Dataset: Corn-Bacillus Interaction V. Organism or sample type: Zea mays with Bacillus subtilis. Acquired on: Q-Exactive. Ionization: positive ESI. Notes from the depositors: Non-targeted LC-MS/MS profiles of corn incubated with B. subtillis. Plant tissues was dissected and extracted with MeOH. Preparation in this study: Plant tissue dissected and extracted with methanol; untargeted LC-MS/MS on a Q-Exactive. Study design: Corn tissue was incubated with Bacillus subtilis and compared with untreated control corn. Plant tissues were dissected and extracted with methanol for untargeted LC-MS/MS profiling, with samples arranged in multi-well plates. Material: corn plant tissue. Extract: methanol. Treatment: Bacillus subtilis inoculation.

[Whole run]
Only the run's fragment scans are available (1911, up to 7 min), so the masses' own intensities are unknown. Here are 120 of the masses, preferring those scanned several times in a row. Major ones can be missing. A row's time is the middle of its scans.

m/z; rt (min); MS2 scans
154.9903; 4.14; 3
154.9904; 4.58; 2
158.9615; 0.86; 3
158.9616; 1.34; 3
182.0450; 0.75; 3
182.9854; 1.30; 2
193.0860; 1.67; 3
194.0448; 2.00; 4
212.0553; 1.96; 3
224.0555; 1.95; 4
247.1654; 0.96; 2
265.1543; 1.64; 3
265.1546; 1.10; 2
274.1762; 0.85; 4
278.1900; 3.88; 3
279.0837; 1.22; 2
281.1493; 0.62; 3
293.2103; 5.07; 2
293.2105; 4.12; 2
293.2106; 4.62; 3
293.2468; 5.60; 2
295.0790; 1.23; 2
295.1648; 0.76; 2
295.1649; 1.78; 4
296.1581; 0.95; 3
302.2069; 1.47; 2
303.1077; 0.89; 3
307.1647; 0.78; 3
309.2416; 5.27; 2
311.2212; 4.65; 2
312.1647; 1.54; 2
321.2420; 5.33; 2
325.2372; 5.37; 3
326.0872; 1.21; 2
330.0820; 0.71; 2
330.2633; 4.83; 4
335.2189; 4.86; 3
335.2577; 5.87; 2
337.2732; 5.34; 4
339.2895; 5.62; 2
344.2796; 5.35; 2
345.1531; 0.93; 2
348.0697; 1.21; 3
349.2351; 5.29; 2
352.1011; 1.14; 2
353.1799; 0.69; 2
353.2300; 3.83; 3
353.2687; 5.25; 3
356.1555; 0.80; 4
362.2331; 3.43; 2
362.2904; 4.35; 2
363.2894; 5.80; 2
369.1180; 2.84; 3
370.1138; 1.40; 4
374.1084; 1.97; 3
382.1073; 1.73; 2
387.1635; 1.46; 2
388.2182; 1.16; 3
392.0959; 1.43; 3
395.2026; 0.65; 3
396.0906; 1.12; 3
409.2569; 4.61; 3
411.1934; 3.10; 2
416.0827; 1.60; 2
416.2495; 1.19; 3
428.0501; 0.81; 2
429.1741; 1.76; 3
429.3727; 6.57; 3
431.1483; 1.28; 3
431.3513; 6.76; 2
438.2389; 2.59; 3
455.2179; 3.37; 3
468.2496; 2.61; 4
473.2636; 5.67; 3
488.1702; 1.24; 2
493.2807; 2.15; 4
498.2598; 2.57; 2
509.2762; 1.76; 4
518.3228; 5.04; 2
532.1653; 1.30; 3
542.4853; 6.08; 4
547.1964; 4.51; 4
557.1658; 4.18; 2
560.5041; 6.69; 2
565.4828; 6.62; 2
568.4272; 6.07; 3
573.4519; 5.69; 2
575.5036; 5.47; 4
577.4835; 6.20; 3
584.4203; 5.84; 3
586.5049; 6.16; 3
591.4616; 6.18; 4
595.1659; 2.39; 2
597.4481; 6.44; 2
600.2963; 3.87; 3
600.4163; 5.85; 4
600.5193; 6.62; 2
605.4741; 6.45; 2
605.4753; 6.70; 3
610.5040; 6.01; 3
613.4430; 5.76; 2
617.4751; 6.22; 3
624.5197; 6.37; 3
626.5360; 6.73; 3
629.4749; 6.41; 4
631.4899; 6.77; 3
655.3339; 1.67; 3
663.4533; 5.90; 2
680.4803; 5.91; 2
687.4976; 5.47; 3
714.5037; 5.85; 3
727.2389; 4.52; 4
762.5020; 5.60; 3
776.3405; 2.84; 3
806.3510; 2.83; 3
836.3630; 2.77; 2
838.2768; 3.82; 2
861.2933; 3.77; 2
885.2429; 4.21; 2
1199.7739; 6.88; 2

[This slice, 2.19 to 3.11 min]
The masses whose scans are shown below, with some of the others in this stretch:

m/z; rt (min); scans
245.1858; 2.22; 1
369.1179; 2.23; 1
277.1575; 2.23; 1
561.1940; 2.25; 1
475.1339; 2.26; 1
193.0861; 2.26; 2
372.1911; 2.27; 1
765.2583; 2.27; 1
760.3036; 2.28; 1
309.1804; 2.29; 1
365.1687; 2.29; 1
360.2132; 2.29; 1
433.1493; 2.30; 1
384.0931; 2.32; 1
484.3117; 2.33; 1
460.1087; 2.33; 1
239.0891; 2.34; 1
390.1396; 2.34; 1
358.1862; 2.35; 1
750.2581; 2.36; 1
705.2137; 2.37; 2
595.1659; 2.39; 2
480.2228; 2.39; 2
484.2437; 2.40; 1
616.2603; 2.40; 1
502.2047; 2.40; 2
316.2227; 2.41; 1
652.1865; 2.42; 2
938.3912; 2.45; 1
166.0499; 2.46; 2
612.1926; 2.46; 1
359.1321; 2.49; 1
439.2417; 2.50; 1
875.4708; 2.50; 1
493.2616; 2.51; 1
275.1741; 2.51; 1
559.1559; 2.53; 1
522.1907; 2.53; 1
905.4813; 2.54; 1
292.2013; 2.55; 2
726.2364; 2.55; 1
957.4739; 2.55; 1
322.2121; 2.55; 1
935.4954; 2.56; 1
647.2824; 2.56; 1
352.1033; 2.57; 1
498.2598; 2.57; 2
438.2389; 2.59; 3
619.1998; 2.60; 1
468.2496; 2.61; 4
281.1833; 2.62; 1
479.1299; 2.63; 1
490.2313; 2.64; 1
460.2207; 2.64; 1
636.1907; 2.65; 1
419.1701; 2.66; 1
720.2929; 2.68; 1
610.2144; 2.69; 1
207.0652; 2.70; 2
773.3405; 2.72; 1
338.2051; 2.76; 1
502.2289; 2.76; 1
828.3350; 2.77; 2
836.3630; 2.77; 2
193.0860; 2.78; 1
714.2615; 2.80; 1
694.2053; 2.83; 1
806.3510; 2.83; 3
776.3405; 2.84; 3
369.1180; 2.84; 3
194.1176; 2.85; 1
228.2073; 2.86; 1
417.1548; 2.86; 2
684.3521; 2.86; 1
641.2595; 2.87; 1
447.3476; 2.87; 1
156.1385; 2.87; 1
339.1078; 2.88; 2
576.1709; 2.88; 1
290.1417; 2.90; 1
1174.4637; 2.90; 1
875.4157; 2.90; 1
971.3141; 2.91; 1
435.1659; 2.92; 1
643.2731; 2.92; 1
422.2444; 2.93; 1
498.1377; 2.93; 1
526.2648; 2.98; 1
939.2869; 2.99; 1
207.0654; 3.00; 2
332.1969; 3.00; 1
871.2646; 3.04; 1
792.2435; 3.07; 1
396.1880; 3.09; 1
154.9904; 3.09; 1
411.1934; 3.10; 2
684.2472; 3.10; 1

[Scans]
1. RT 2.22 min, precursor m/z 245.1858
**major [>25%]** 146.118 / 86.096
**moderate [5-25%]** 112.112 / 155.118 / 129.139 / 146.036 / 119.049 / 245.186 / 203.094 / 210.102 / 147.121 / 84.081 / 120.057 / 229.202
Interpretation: Likely formula C12H24N2O3 ([M+H]+, ion C12H25N2O3+). (p = 0.99). Likely class: Carboxylic acids and derivatives.
Peaks: 84.081: C5H10N+ loss of C7H15NO3 | 86.096: C5H12N+ loss of C7H13NO3 | 112.112: C7H14N+ loss of C5H11NO3 | 119.049: C8H7O+ | 129.139: C7H17N2+ loss of C5H8O3 | 146.118: C7H16NO2+ loss of C5H9NO | 155.118: C8H15N2O+ loss of C4H10O2 | 245.186: precursor

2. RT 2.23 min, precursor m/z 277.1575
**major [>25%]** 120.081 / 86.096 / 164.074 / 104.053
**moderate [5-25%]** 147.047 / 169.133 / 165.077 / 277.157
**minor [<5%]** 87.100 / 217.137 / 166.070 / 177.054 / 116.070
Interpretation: Likely formula C12H24N2O3S ([M+H]+, ion C12H25N2O3S+). (p = 0.97). Likely class: Carboxylic acids and derivatives.
Peaks: 86.096: C5H12N+ loss of C7H13NO3S | 104.053: C4H10NS+ loss of C8H15NO3 | 120.081: C8H10N+ | 147.047: C6H11O2S+ loss of C6H14N2O | 164.074: C6H14NO2S+ loss of C6H11NO | 169.133: C9H17N2O+ loss of C3H8O2S | 217.137: C10H21N2OS+ loss of C2H4O2 | 277.157: precursor
Possible structures for C12H24N2O3S [M+H]+ (probability): COC(=O)C(CCSC)NC(=O)C(N)CC(C)C (in silico), p=0.12 | other, p=0.88

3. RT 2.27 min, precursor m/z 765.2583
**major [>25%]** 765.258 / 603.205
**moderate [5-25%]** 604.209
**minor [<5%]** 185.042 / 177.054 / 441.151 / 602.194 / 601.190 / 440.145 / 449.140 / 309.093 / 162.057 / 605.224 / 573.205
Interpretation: Level 2: Eleutheroside E | C34H46O18 | [M+Na]+ | COc1cc(C2OCC3C(c4cc(OC)c(OC5OC(CO)C(O)C(O)C5O)c(OC)c4)OCC23)cc(OC)c1OC1OC(CO)C(O)C(O)C1O A positional isomer or stereoisomer could give the same spectrum.
Peaks: 185.042: C6H10NaO5+ | 441.151: C22H26NaO8+ | 449.140: C20H26NaO10+ | 601.190: C28H34NaO13+ loss of C6H12O5 | 602.194: C28H35NaO13+• | 603.205: C28H36NaO13+ loss of C6H10O5 | 765.258: precursor

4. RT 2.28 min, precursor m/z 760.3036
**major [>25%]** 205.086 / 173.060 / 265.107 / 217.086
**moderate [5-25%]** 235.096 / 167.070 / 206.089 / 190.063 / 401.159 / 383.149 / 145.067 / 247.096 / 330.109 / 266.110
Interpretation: Appears at about the same time as scan 3, and the two masses fit one molecule, C34H46O18, as [M+Na]+ there and [M+NH4]+ here. Level 2: Eleutheroside E | C34H46O18 | [M+NH4]+ | COc1cc(C2OCC3C(c4cc(OC)c(OC5OC(CO)C(O)C(O)C5O)c(OC)c4)OCC23)cc(OC)c1OC1OC(CO)C(O)C(O)C1O A positional isomer or stereoisomer could give the same spectrum.
Peaks: 167.070: C9H11O3+ | 173.060: C11H9O2+ | 190.063: C11H10O3+• | 205.086: C12H13O3+ | 217.086: C13H13O3+ | 235.096: C13H15O4+ | 247.096: C14H15O4+ | 265.107: C14H17O5+ | 383.149: C22H23O6+ | 401.159: C22H25O7+

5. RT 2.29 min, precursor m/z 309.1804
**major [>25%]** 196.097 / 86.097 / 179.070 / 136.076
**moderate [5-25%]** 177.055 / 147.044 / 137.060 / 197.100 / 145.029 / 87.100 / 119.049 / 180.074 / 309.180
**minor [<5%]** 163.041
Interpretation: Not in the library, but it fragments like Ile-Tyr (CCC(C)C(N)C(=O)NC(Cc1ccc(O)cc1)C(=O)O) offset by +14.0157 = +CH2. 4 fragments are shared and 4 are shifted. So [M+H]+ of C16H24N2O4. The link is tentative.
Peaks: 86.097: C5H12N+ | 119.049: C8H7O+ loss of C8H18N2O3 | 136.076: C8H10NO+ loss of C8H15NO3 | 137.060: C8H9O2+ loss of C8H16N2O2 | 147.044: C9H7O2+ loss of C7H18N2O2 | 179.070: C10H11O3+ loss of C6H14N2O | 196.097: C10H14NO3+ loss of C6H11NO | 309.180: precursor

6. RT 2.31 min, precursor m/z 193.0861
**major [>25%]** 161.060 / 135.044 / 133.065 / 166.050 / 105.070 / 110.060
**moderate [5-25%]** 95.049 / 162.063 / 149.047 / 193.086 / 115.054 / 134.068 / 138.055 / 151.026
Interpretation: Ion formula C11H13O3+; adduct and structure open. (p = 1.00). Likely class: Phenols.
Peaks: 95.049: C6H7O+ loss of C5H6O2 | 105.070: C8H9+ loss of C3H4O3 | 115.054: C9H7+ loss of C2H6O3 | 133.065: C9H9O+ loss of C2H4O2 | 135.044: C8H7O2+ loss of C3H6O | 161.060: C10H9O2+ loss of CH4O | 193.086: precursor

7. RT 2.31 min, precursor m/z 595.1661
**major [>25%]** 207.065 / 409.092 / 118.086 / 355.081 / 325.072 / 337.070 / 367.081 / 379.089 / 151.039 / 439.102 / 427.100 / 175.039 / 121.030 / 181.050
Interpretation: Ion formula C27H31O15+; adduct and structure open. (p = 1.00).
Peaks: 151.039: C8H7O3+ | 175.039: C10H7O3+ | 181.050: C9H9O4+ | 207.065: C11H11O4+ | 325.072: C18H13O6+ | 337.070: C19H13O6+ | 355.081: C19H15O7+ | 367.081: C20H15O7+ | 379.089: C14H19O12+ | 427.100: C22H19O9+ loss of C5H12O6

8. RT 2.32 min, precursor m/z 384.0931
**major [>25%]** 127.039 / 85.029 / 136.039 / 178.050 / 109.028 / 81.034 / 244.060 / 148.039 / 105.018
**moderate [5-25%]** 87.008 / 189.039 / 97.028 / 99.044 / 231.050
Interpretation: Likely formula C16H17NO10 ([M+H]+, ion C16H18NO10+). (p = 0.94).
Peaks: 81.034: C5H5O+ | 85.029: C4H5O2+ | 87.008: C3H3O3+ | 97.028: C5H5O2+ | 99.044: C5H7O2+ | 105.018: C3H5O4+ | 109.028: C6H5O2+ | 127.039: C6H7O3+ | 136.039: C7H6NO2+ | 148.039: C8H6NO2+ | 178.050: C9H8NO3+ | 189.039: C7H9O6+ loss of C9H9NO4 | 231.050: C9H11O7+ loss of C7H7NO3 | 244.060: C13H10NO4+ loss of C3H8O6
Possible structures for C16H17NO10 [M+H]+ (probability): O=C(O)CC(=O)OCC1OC(n2c(=O)oc3ccccc32)C(O)C(O)C1O (in silico), p=0.15 | other, p=0.85

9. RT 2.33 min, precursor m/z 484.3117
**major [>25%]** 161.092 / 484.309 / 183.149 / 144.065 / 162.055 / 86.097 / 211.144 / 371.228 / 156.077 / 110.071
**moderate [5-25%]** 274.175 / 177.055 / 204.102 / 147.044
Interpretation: Likely formula C23H41N5O6 ([M+H]+, ion C23H42N5O6+). (p = 0.99).
Peaks: 86.097: C5H12N+ | 110.071: C5H8N3+ | 144.065: C6H10NO3+ | 147.044: C9H7O2+ | 156.077: C6H10N3O2+ | 161.092: C6H13N2O3+ | 162.055: C9H8NO2+ | 177.055: C10H9O3+ | 183.149: C10H19N2O+ | 204.102: C12H14NO2+ | 211.144: C11H19N2O2+ | 274.175: C12H24N3O4+ | 371.228: C17H31N4O5+ loss of C6H11NO | 484.309: precursor

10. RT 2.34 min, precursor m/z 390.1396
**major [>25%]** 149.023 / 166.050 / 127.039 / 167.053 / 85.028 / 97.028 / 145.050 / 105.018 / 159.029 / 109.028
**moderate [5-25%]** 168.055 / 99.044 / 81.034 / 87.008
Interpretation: Ion formula C16H24NO10+; adduct and structure open. (p = 0.99).
Peaks: 81.034: C5H5O+ | 85.028: C4H5O2+ | 87.008: C3H3O3+ | 97.028: C5H5O2+ | 99.044: C5H7O2+ | 105.018: C3H5O4+ | 109.028: C6H5O2+ | 127.039: C6H7O3+ | 145.050: C6H9O4+ | 149.023: C8H5O3+ | 159.029: C6H7O5+ | 166.050: C8H8NO3+

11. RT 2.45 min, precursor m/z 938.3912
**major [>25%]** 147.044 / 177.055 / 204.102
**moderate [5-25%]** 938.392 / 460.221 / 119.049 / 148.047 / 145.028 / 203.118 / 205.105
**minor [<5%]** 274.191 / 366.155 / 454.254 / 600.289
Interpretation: Ion formula probably C47H60N3O17+. (p = 0.50).
Peaks: 119.049: C8H7O+ | 145.028: C9H5O2+ | 147.044: C9H7O2+ | 177.055: C10H9O3+ | 203.118: C12H15N2O+ | 204.102: C12H14NO2+ | 274.191: C16H24N3O+ | 366.155: C18H24NO7+ | 938.392: precursor

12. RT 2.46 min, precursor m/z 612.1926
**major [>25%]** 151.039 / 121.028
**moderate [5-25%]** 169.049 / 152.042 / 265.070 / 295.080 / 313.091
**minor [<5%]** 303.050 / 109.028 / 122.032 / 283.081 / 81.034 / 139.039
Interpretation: Likely COc1cc2ccc1OC1OC(COC(=O)c3ccc(cc3)OC3OC(COC2=O)C(O)C(O)C3O)C(O)C(O)C1O or a close isomer (C27H30O15, [M+NH4]+). (p = 0.72). Likely class: Tannins.
Peaks: 121.028: C7H5O2+ | 151.039: C8H7O3+ | 169.049: C8H9O4+ | 265.070: C13H13O6+ | 295.080: C14H15O7+ | 303.050: C15H11O7+ | 313.091: C14H17O8+

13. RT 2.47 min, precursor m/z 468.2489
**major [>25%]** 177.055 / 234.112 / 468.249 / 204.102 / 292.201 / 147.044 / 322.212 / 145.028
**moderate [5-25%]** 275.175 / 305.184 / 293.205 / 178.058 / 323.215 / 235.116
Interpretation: [M+H]+ of C26H33N3O5; a weak lead is COc1cc(C=CC(=O)NCCCCN(CCCN)C(=O)C=Cc2ccc(O)cc2)ccc1O or something close to it. (p = 0.53). Likely class: Cinnamic acids and derivatives.
Peaks: 145.028: C9H5O2+ | 147.044: C9H7O2+ | 177.055: C10H9O3+ | 204.102: C12H14NO2+ | 234.112: C13H16NO3+ | 275.175: C16H23N2O2+ loss of C10H11NO3 | 292.201: C16H26N3O2+ loss of C10H8O3 | 305.184: C17H25N2O3+ loss of C9H9NO2 | 322.212: C17H28N3O3+ loss of C9H6O2 | 468.249: precursor
Possible structures for C26H33N3O5 [M+H]+ (probability): COc1cc(C=CC(=O)NCCCCN(CCCN)C(=O)C=Cc2ccc(O)cc2)ccc1O, p=0.12 | COc1cc(C=CC(=O)NCCCCNCCCNC(=O)C=Cc2ccc(O)cc2)ccc1O, p=0.11 | COc1cc(C=CC(=O)N(CCCCN)CCCNC(=O)C=Cc2ccc(O)cc2)ccc1O, p=0.10 | COc1cc(C=CC(=O)NCCCNCCCCNC(=O)C=Cc2ccc(O)cc2)ccc1O, p=0.05 | other, p=0.62

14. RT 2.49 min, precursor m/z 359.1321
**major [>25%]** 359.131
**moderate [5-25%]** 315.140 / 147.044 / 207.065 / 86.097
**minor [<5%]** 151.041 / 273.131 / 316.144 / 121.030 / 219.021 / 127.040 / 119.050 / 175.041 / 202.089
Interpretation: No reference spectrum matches. No formula scored well. Losses from the precursor: C3H2O3 to 273.131. Fragments with one fitting formula: 86.097 C5H12N+.

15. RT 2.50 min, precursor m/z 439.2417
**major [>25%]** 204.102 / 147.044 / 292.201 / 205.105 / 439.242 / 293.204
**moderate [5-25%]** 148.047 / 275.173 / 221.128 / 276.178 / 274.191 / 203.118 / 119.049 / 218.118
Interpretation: [M+H]+ of C25H31N3O4; a weak lead is Dicoumaroyl Spermidine, O=C(C=Cc1ccc(O)cc1)NCCCCNCCCNC(=O)C=Cc1ccc(O)cc1 or something close to it. The selected precursor is its M+1 isotope peak. (p = 0.53)

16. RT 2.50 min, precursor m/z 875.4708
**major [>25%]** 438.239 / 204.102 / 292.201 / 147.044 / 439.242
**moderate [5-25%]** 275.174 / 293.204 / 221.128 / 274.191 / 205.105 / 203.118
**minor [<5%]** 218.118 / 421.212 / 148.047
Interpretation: Ion formula probably C50H63N6O8+. (p = 0.67).
Peaks: 147.044: C9H7O2+ | 203.118: C12H15N2O+ | 204.102: C12H14NO2+ | 218.118: C13H16NO2+ | 221.128: C12H17N2O2+ | 274.191: C16H24N3O+ | 292.201: C16H26N3O2+ | 438.239: C25H32N3O4+

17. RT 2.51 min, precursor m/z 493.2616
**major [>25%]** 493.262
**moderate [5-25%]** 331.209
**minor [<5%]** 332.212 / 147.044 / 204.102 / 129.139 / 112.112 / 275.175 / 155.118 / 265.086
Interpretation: Likely formula C21H42O11 ([M+Na]+, ion C21H42NaO11+). (p = 0.73).
Peaks: 147.044: C9H7O2+ | 331.209: C15H32NaO6+ loss of C6H10O5 | 493.262: precursor

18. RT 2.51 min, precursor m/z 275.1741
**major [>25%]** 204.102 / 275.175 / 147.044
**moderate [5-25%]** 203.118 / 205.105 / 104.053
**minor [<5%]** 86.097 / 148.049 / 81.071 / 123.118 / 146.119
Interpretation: [M+H]+ of C16H22N2O2; best candidate, uncertain: O=C(C=Cc1ccc(O)cc1)NCCCN1CCCC1. (p = 0.67).
Peaks: 81.071: C6H9+ loss of C10H14N2O2 | 86.097: C5H12N+ loss of C11H11NO2 | 147.044: C9H7O2+ loss of C7H16N2 | 203.118: C12H15N2O+ loss of C4H8O | 204.102: C12H14NO2+ loss of C4H9N | 275.175: precursor
Possible structures for C16H22N2O2 [M+H]+ (probability): O=C(C=Cc1ccc(O)cc1)NCCCN1CCCC1, p=0.67 | other, p=0.33

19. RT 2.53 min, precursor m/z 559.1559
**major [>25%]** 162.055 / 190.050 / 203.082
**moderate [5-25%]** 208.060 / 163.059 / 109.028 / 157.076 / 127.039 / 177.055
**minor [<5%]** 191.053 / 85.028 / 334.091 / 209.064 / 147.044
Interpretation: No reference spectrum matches. Candidate ion formulas, none certain: C18H33N4O12P2+ 0.09.

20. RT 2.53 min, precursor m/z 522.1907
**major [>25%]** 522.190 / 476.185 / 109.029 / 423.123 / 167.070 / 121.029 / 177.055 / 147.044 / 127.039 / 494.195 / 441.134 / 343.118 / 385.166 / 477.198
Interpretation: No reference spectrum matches. No formula scored well. Losses from the precursor: CO to 494.195, CH2O2 to 476.185.

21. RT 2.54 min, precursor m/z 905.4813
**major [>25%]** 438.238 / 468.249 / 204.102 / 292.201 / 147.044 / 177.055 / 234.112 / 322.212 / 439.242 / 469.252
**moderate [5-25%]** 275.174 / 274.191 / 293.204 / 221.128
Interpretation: Ion formula probably C46H65N8O11+. The call may need more than this one scan. (p = 0.56).
Peaks: 147.044: C9H7O2+ | 177.055: C10H9O3+ | 204.102: C12H14NO2+ | 221.128: C12H17N2O2+ | 234.112: C13H16NO3+ | 274.191: C16H24N3O+ | 292.201: C16H26N3O2+ | 322.212: C17H28N3O3+

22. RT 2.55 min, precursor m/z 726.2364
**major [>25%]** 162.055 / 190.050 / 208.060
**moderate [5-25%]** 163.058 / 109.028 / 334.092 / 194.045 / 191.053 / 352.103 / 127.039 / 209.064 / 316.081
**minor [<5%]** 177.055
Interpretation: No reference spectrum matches. Candidate ion formulas, none certain: C40H40NO10S+ 0.12.

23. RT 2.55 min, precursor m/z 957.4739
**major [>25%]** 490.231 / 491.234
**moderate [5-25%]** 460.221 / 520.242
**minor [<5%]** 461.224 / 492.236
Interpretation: Appears at about the same time as scan 13, and the two masses fit one molecule, C26H33N3O5, as [M+H]+ there and [2M+Na]+ here. From this scan alone: [2M+Na]+ of C26H33N3O5; a weak lead is COc1cc(C=CC(=O)NCCCCNCCCNC(=O)C=Cc2ccc(O)cc2)ccc1O or something close to it. Another ion of the same compound would help confirm this. (p = 0.52)

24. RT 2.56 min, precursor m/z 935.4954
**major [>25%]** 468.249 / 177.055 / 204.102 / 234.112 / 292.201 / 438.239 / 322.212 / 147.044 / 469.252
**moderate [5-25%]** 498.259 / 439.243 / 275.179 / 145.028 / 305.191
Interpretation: Appears at about the same time as scan 13, and the two masses fit one molecule, C26H33N3O5, as [M+H]+ there and [2M+H]+ here. So this ion is probably C52H67N6O10+.
Peaks: 145.028: C9H5O2+ | 147.044: C9H7O2+ | 177.055: C10H9O3+ | 204.102: C12H14NO2+ | 234.112: C13H16NO3+ | 275.179: C21H23+ | 292.201: C16H26N3O2+ | 305.191: C22H25O+ | 322.212: C17H28N3O3+ | 438.239: C25H32N3O4+ | 468.249: C26H34N3O5+

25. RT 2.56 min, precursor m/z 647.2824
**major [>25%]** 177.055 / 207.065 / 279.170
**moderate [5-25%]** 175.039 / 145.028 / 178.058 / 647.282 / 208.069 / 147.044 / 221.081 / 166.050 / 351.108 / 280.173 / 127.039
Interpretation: Likely formula C32H42N2O12 ([M+H]+, ion C32H43N2O12+). (p = 0.78).
Peaks: 127.039: C6H7O3+ | 145.028: C9H5O2+ | 147.044: C9H7O2+ | 166.050: C8H8NO3+ | 175.039: C10H7O3+ | 177.055: C10H9O3+ | 207.065: C11H11O4+ | 221.081: C12H13O4+ | 279.170: C15H23N2O3+ | 351.108: C17H19O8+ | 647.282: precursor

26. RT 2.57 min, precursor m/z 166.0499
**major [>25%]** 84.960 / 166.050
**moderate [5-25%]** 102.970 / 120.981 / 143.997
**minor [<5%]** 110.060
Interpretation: Likely calcium adduct ion: CaC2H12N3O3+. (p = 0.59)

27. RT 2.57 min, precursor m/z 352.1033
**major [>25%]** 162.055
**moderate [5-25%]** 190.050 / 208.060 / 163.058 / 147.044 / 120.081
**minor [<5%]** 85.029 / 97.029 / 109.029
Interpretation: Ion formula C16H18NO8+; adduct and structure open. This scan alone may not settle the call. (p = 0.93).
Peaks: 120.081: C8H10N+ | 147.044: C9H7O2+ | 162.055: C9H8NO2+ loss of C7H10O6 | 190.050: C10H8NO3+ loss of C6H10O5 | 208.060: C10H10NO4+ loss of C6H8O4

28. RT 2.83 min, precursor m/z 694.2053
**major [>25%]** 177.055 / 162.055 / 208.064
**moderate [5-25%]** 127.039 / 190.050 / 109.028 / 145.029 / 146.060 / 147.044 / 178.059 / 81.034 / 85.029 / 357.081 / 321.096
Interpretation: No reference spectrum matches. No formula scored well. Fragments with one fitting formula: 85.029 C4H5O2+.

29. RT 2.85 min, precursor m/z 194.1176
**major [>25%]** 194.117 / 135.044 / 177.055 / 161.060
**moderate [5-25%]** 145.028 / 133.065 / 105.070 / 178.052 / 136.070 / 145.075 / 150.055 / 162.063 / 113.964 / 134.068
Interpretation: Likely formula C11H15NO2 ([M+H]+, ion C11H16NO2+).

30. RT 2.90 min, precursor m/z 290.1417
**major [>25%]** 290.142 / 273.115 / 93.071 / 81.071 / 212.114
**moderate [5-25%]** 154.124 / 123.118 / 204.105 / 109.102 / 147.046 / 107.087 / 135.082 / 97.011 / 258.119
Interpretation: Likely formula C13H23NO4S ([M+H]+, ion C13H24NO4S+). (p = 0.72).
Peaks: 81.071: C6H9+ | 93.071: C7H9+ loss of C6H15NO4S | 97.011: C5H5S+ loss of C8H19NO4 | 107.087: C8H11+ loss of C5H13NO4S | 204.105: C9H18NO2S+ loss of C4H6O2 | 273.115: C13H21O4S+ loss of NH3 | 290.142: precursor

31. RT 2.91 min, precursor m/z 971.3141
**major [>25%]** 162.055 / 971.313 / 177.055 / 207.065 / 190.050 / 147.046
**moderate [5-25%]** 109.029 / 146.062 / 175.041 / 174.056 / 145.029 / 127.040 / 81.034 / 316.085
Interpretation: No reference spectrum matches. No formula scored well. Fragments with one fitting formula: 109.029 C6H5O2+, 81.034 C5H5O+.

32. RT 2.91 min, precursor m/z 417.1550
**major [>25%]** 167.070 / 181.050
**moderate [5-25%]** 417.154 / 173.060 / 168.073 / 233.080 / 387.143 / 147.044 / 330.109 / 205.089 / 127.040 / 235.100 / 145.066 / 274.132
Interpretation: Ion formula probably C22H25O8+. (p = 0.68).
Peaks: 147.044: C9H7O2+ | 167.070: C9H11O3+ | 173.060: C11H9O2+ | 181.050: C9H9O4+ | 233.080: C13H13O4+ loss of C9H12O4 | 387.143: C21H23O7+ loss of CH2O | 417.154: precursor

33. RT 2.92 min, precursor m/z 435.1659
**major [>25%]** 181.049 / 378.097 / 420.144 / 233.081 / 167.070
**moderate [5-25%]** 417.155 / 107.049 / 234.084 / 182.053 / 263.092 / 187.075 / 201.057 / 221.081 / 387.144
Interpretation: [M+H]+ of C22H26O9; best candidate, uncertain: Ciwujiatone, COc1cc(C(=O)C2COC(c3cc(OC)c(O)c(OC)c3)C2CO)cc(OC)c1O. (p = 0.56).
Peaks: 107.049: C7H7O+ | 167.070: C9H11O3+ | 181.049: C9H9O4+ | 187.075: C12H11O2+ | 221.081: C12H13O4+ | 233.081: C13H13O4+ | 263.092: C14H15O5+ loss of C8H12O4 | 378.097: C18H18O9+• | 387.144: C21H23O7+ loss of CH4O2 | 417.155: C22H25O8+ loss of H2O | 420.144: C21H24O9+•
Possible structures for C22H26O9 [M+H]+ (probability): Ciwujiatone, COc1cc(C(=O)C2COC(c3cc(OC)c(O)c(OC)c3)C2CO)cc(OC)c1O, p=0.56 | other, p=0.44

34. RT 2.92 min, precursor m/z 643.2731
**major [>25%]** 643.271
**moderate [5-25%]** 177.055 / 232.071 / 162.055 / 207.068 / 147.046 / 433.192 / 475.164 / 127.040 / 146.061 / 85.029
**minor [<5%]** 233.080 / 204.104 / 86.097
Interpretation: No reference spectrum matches. No formula scored well. Fragments with one fitting formula: 86.097 C5H12N+, 85.029 C4H5O2+.

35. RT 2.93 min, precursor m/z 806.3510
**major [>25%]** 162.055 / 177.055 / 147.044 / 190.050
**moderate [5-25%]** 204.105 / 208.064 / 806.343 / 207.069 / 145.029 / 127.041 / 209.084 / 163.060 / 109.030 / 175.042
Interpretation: Likely formula C42H51N3O13 ([M+H]+, ion C42H52N3O13+). This scan alone may not settle the call. (p = 0.76).
Peaks: 127.041: C9H5N+• | 145.029: C9H5O2+ | 147.044: C9H7O2+ | 162.055: C9H8NO2+ | 177.055: C10H9O3+ | 190.050: C10H8NO3+ | 207.069: C14H9NO+• | 208.064: C13H8N2O+• | 806.343: precursor

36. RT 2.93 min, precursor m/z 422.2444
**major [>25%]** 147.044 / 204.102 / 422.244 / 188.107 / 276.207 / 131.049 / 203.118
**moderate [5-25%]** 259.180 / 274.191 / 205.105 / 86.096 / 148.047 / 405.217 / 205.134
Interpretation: Ion formula probably C25H32N3O3+. (p = 0.70).
Peaks: 86.096: C5H12N+ | 131.049: C9H7O+ | 147.044: C9H7O2+ | 188.107: C12H14NO+ | 203.118: C12H15N2O+ | 204.102: C12H14NO2+ | 205.134: C12H17N2O+ | 259.180: C16H23N2O+ loss of C9H9NO2 | 274.191: C16H24N3O+ loss of C9H8O2 | 276.207: C16H26N3O+ loss of C9H6O2 | 405.217: C25H29N2O3+ loss of NH3 | 422.244: precursor

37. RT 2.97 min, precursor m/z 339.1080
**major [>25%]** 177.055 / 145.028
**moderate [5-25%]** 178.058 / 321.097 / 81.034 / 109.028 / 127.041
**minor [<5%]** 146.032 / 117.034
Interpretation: [M+H-H2O]+ of C16H20O9; a weak lead is HY-N2723, COc1cc(C=CC(=O)OCC2OC(O)C(O)C(O)C2O)ccc1O or something close to it. (p = 0.51). Likely class: Cinnamic acids and derivatives.
Peaks: 81.034: C5H5O+ | 109.028: C6H5O2+ | 145.028: C9H5O2+ loss of C7H14O6 | 177.055: C10H9O3+ loss of C6H10O5 | 321.097: C16H17O7+ loss of H2O
Possible structures for C16H20O9 [M+H-H2O]+ (probability): HY-N2723, COc1cc(C=CC(=O)OCC2OC(O)C(O)C(O)C2O)ccc1O, p=0.19 | Feruloyl Hexoside, COc1cc(C=CC(=O)OC2OC(CO)C(O)C(O)C2O)ccc1O, p=0.14 | other, p=0.67

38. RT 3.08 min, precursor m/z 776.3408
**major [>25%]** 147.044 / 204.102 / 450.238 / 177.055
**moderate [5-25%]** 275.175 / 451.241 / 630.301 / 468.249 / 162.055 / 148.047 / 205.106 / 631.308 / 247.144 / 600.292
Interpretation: Likely formula C41H49N3O12 ([M+H]+, ion C41H50N3O12+). This scan alone may not settle the call. (p = 0.84).
Peaks: 147.044: C9H7O2+ | 162.055: C9H8NO2+ | 177.055: C10H9O3+ | 204.102: C12H14NO2+ | 247.144: C14H19N2O2+ | 275.175: C16H23N2O2+ | 450.238: C26H32N3O4+ | 468.249: C26H34N3O5+

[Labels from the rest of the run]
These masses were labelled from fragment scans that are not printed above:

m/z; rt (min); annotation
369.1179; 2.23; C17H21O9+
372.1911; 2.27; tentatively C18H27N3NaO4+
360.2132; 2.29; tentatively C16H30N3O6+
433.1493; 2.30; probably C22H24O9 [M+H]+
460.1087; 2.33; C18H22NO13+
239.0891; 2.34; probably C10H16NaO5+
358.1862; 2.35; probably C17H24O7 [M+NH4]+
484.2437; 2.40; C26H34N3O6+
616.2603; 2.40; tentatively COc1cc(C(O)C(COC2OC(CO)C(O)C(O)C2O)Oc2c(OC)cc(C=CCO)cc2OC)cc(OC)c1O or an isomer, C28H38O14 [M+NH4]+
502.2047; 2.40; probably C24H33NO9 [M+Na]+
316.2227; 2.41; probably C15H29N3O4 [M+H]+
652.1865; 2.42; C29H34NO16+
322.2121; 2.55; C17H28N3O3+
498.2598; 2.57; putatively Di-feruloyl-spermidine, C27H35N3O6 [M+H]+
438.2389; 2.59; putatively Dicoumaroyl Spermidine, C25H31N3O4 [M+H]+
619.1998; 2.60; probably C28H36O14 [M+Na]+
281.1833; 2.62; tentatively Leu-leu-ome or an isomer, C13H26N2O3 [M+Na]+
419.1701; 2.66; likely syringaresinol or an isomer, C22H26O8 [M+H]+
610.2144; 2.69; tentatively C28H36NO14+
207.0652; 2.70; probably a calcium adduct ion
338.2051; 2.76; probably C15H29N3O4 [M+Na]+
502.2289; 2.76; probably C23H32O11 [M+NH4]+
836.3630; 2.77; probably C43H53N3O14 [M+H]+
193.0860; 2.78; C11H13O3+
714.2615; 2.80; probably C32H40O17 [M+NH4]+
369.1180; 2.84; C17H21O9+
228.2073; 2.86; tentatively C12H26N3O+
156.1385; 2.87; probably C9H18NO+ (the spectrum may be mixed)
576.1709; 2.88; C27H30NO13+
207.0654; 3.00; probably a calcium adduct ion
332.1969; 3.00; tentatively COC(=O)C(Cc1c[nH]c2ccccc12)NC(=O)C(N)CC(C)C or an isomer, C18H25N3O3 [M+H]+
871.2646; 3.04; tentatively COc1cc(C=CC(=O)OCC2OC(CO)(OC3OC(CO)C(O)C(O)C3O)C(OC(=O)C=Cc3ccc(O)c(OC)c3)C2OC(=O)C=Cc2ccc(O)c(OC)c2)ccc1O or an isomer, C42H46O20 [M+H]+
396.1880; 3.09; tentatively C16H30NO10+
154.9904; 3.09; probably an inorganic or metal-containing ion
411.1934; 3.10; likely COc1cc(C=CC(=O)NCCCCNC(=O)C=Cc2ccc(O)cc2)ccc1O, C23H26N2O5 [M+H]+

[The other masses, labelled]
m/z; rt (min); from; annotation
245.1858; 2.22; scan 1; probably C12H24N2O3 [M+H]+
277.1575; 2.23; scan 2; probably C12H24N2O3S [M+H]+
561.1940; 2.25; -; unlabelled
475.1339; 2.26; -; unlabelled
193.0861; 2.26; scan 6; C11H13O3+
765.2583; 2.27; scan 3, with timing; probably [M+Na]+ of the molecule that gives 760.3036 (putatively Eleutheroside E or an isomer)
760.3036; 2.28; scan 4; putatively Eleutheroside E or an isomer, C34H46O18 [M+NH4]+
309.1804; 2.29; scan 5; probably C16H24N2O4 [M+H]+
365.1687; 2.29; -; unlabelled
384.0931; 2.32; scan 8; probably C16H17NO10 [M+H]+
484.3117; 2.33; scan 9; probably C23H41N5O6 [M+H]+
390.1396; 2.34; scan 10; C16H24NO10+
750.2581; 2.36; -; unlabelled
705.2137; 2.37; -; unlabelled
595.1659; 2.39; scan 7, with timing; probably [M+H]+ of the molecule that gives 612.1926 (C27H30O15)
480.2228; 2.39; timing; probably [M+H]+ of the molecule that gives 502.2047 (C24H33NO9)
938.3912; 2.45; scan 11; tentatively C47H60N3O17+
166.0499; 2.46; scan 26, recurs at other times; probably a calcium adduct ion (perhaps background, or a peak's tail)
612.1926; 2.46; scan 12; likely COc1cc2ccc1OC1OC(COC(=O)c3ccc(cc3)OC3OC(COC2=O)C(O)C(O)C3O)C(O)C(O)C1O or an isomer, C27H30O15 [M+NH4]+
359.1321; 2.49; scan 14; unlabelled
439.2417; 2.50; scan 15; perhaps an isotope peak of C25H32N3O4+
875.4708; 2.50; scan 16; tentatively C50H63N6O8+
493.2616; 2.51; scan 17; probably C21H42O11 [M+Na]+
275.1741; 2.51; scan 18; tentatively O=C(C=Cc1ccc(O)cc1)NCCCN1CCCC1, C16H22N2O2 [M+H]+
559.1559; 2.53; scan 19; unlabelled
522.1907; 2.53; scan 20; unlabelled
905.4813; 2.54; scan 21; tentatively C46H65N8O11+
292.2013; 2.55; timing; probably [M+NH4]+ of the molecule that gives 275.1741 (tentatively O=C(C=Cc1ccc(O)cc1)NCCCN1CCCC1)
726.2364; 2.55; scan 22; unlabelled
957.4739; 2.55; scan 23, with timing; tentatively COc1cc(C=CC(=O)NCCCCNCCCNC(=O)C=Cc2ccc(O)cc2)ccc1O or an isomer, C26H33N3O5 [2M+Na]+, though it may just be [2M+Na]+ of the molecule that gives 468.2496 (C26H33N3O5)
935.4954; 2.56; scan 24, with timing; probably [2M+H]+ of the molecule that gives 468.2496 (C26H33N3O5)
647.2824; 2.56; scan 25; probably C32H42N2O12 [M+H]+
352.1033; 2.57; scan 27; probably C16H18NO8+
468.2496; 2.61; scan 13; tentatively COc1cc(C=CC(=O)NCCCCN(CCCN)C(=O)C=Cc2ccc(O)cc2)ccc1O or an isomer, C26H33N3O5 [M+H]+
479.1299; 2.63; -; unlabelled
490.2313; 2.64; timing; probably [M+Na]+ of the molecule that gives 468.2496 (C26H33N3O5)
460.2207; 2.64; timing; probably [M+Na]+ of the molecule that gives 438.2389 (putatively Dicoumaroyl Spermidine)
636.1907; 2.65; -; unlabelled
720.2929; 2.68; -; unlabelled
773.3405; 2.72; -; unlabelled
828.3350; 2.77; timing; probably [M+Na]+ of the molecule that gives 806.3510 (C42H51N3O13)
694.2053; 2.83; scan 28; unlabelled
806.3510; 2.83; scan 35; probably C42H51N3O13 [M+H]+
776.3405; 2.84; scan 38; probably C41H49N3O12 [M+H]+
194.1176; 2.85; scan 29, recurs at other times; probably C11H15NO2 [M+H]+ (perhaps background, or a peak's tail)
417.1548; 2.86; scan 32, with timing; probably [M+H-H2O]+ of the molecule that gives 435.1659 (tentatively Ciwujiatone)
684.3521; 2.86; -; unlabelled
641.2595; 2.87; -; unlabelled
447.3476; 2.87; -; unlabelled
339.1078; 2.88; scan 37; tentatively HY-N2723 or an isomer, C16H20O9 [M+H-H2O]+
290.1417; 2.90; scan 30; probably C13H23NO4S [M+H]+
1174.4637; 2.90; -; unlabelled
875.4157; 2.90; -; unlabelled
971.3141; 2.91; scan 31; unlabelled
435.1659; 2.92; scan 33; tentatively Ciwujiatone, C22H26O9 [M+H]+
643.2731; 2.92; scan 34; unlabelled
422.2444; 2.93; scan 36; tentatively C25H32N3O3+
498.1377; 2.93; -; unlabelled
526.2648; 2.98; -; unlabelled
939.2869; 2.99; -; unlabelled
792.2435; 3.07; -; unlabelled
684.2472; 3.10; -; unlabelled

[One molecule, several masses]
- At 2.28 min, 2 masses probably come from one molecule, putatively Eleutheroside E or an isomer (C34H46O18): 760.3036 [M+NH4]+ and 765.2583 [M+Na]+.
- At 2.40 min, 2 masses probably come from one molecule, C24H33NO9: 502.2047 [M+Na]+ and 480.2228 [M+H]+.
- At 2.46 min, 2 masses probably come from one molecule, likely COc1cc2ccc1OC1OC(COC(=O)c3ccc(cc3)OC3OC(COC2=O)C(O)C(O)C3O)C(O)C(O)C1O or an isomer (C27H30O15): 612.1926 [M+NH4]+ and 595.1659 [M+H]+.
- At 2.51 min, 2 masses probably come from one molecule, tentatively O=C(C=Cc1ccc(O)cc1)NCCCN1CCCC1 (C16H22N2O2): 275.1741 [M+H]+ and 292.2013 [M+NH4]+.
- At 2.59 min, 2 masses probably come from one molecule, putatively Dicoumaroyl Spermidine (C25H31N3O4): 438.2389 [M+H]+ and 460.2207 [M+Na]+.
- At 2.61 min, 3 masses probably come from one molecule, tentatively COc1cc(C=CC(=O)NCCCCN(CCCN)C(=O)C=Cc2ccc(O)cc2)ccc1O or an isomer (C26H33N3O5): 468.2496 [M+H]+, 490.2313 [M+Na]+ and 935.4954 [2M+H]+.
- At 2.83 min, 2 masses probably come from one molecule, C42H51N3O13: 806.3510 [M+H]+ and 828.3350 [M+Na]+.
- At 2.92 min, 2 masses probably come from one molecule, tentatively Ciwujiatone (C22H26O9): 435.1659 [M+H]+ and 417.1548 [M+H-H2O]+.